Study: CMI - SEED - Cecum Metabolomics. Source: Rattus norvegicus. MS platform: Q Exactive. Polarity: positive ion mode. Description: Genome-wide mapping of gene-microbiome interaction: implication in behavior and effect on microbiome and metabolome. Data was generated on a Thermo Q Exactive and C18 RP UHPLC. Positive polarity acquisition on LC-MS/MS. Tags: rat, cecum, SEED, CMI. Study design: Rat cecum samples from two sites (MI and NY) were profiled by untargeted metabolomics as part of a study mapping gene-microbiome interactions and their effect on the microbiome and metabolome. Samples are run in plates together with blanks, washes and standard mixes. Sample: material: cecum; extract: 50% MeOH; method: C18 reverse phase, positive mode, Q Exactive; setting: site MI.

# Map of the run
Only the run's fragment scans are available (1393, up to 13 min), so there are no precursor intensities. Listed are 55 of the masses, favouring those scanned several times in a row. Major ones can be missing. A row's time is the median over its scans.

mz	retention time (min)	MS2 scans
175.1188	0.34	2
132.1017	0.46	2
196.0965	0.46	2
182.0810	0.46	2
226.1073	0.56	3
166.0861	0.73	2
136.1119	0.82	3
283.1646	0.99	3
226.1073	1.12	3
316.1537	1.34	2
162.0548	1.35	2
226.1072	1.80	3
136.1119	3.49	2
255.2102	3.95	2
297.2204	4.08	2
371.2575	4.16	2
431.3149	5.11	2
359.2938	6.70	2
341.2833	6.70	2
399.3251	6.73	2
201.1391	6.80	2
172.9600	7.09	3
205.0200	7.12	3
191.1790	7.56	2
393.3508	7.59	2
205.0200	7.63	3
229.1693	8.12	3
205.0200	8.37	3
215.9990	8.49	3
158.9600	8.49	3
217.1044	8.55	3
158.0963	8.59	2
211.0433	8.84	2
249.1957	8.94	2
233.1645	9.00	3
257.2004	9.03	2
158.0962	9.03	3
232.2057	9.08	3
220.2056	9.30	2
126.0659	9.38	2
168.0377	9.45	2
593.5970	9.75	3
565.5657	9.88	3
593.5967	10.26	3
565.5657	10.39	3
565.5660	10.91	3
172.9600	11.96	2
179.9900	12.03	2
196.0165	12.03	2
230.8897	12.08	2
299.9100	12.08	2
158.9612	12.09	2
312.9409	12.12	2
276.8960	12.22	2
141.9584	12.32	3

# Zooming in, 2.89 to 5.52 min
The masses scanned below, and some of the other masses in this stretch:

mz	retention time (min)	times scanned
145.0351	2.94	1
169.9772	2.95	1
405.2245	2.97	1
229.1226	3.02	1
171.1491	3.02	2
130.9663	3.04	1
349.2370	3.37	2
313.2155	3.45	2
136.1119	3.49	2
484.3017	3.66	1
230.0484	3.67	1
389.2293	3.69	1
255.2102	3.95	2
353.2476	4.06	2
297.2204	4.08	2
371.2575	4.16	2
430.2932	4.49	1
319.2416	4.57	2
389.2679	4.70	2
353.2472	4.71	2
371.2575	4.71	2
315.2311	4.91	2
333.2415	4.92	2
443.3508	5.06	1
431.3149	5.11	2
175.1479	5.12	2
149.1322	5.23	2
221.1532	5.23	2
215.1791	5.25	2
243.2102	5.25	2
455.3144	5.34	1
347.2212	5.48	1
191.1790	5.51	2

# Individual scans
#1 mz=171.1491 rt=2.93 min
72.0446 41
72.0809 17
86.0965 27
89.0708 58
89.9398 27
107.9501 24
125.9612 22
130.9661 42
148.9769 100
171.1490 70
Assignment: Ion formula probably C9H19N2O+.

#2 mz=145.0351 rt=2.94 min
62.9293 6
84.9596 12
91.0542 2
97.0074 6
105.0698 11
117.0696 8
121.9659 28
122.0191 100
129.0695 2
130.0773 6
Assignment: No annotation.

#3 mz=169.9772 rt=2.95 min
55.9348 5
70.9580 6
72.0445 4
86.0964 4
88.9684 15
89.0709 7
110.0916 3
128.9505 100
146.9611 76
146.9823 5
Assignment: Likely inorganic or metal-containing ion.

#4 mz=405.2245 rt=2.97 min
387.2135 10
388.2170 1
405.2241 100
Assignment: Likely formula C21H34O6 ([M+Na]+, ion C21H34NaO6+).
Annotated peaks: 387.2135 C21H32NaO5+ (H2O lost); 405.2241 C21H34NaO6+ (precursor)
Ranked candidates for C21H34O6 [M+Na]+: 0.16 Sarcostin, CC(O)C1(O)CCC2(O)C3(O)CC=C4CC(O)CCC4(C)C3CC(O)C12C; 0.03 CC(O)C1(O)CCC2(O)C3CC=C4CC(O)CCC4(C)C3C(O)C2(O)C1C; 0.81 not listed

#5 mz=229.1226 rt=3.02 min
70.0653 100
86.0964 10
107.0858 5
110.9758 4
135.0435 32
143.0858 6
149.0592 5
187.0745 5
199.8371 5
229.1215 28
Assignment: By mass alone: 143.0858 C11H11+, 86.0964 C5H12N+, 70.0653 C4H8N+.

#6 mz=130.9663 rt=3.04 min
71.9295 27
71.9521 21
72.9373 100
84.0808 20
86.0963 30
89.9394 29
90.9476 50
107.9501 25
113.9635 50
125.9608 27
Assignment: Likely inorganic or metal-containing ion.

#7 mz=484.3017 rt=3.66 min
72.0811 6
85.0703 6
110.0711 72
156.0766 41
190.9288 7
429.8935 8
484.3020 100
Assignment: Likely formula C24H41N3O7 ([M+H]+, ion C24H42N3O7+). Class: Carboxylic acids and derivatives. A better scan would help confirm this.
Annotated peaks: 72.0811 C4H10N+; 110.0711 C5H8N3+; 156.0766 C6H10N3O2+; 484.3020 C24H42N3O7+ (precursor)

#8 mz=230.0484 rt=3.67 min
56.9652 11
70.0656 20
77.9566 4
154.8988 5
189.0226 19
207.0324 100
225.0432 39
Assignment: Likely siloxane background ion.

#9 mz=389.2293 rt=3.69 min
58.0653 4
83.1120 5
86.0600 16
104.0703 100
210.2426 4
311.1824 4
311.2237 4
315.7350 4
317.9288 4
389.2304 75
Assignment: Ion formula probably C21H34NaO5+. A better scan would help confirm this. Much of the strong signal is not assigned to this ion.

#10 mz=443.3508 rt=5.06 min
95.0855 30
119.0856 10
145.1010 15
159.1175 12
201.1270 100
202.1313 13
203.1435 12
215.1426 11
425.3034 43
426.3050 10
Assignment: Ion formula probably C29H47O3+.
Annotated peaks: 95.0855 C7H11+; 119.0856 C9H11+; 145.1010 C11H13+; 159.1175 C12H15+; 201.1270 C14H17O+; 203.1435 C14H19O+; 215.1426 C15H19O+

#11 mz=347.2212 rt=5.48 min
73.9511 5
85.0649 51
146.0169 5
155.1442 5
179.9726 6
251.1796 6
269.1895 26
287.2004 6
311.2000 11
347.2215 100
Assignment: Likely formula C21H30O4 ([M+H]+, ion C21H31O4+).
Annotated peaks: 85.0649 C5H9O+; 251.1796 C19H23+; 269.1895 C19H25O+ (C2H6O3 lost); 287.2004 C19H27O2+ (C2H4O2 lost); 311.2000 C21H27O2+ (2 H2O lost); 347.2215 C21H31O4+ (precursor)

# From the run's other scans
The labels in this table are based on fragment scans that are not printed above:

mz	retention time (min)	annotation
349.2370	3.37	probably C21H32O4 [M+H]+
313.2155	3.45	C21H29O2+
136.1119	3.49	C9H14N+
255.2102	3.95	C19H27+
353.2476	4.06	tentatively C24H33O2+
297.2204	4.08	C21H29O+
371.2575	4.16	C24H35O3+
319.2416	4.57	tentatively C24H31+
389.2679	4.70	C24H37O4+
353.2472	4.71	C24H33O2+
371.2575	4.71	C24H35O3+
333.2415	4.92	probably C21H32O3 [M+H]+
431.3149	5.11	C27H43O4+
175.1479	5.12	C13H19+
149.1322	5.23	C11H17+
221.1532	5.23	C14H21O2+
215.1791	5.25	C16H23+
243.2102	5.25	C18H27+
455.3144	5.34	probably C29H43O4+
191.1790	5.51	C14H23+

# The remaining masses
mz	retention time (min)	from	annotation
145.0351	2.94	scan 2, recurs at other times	unknown (perhaps background, or a peak's tail)
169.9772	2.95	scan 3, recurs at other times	probably an inorganic or metal-containing ion (perhaps background, or a peak's tail)
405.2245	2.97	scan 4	probably C21H34O6 [M+Na]+
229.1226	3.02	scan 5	unknown
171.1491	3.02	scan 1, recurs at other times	tentatively C9H19N2O+ (perhaps background, or a peak's tail)
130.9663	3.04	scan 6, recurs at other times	probably an inorganic or metal-containing ion (perhaps background, or a peak's tail)
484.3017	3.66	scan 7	probably C24H41N3O7 [M+H]+
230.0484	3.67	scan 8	probably a siloxane background ion
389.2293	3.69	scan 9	tentatively C21H34NaO5+ (the spectrum may be mixed)
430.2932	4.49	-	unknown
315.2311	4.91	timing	probably [M+H-H2O]+ of the molecule that gives 333.2415 (C21H32O3)
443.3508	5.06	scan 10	tentatively C29H47O3+
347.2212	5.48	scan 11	probably C21H30O4 [M+H]+

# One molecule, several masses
- At 4.92 min, 2 masses probably come from one molecule, C21H32O3: 333.2415 [M+H]+ and 315.2311 [M+H-H2O]+.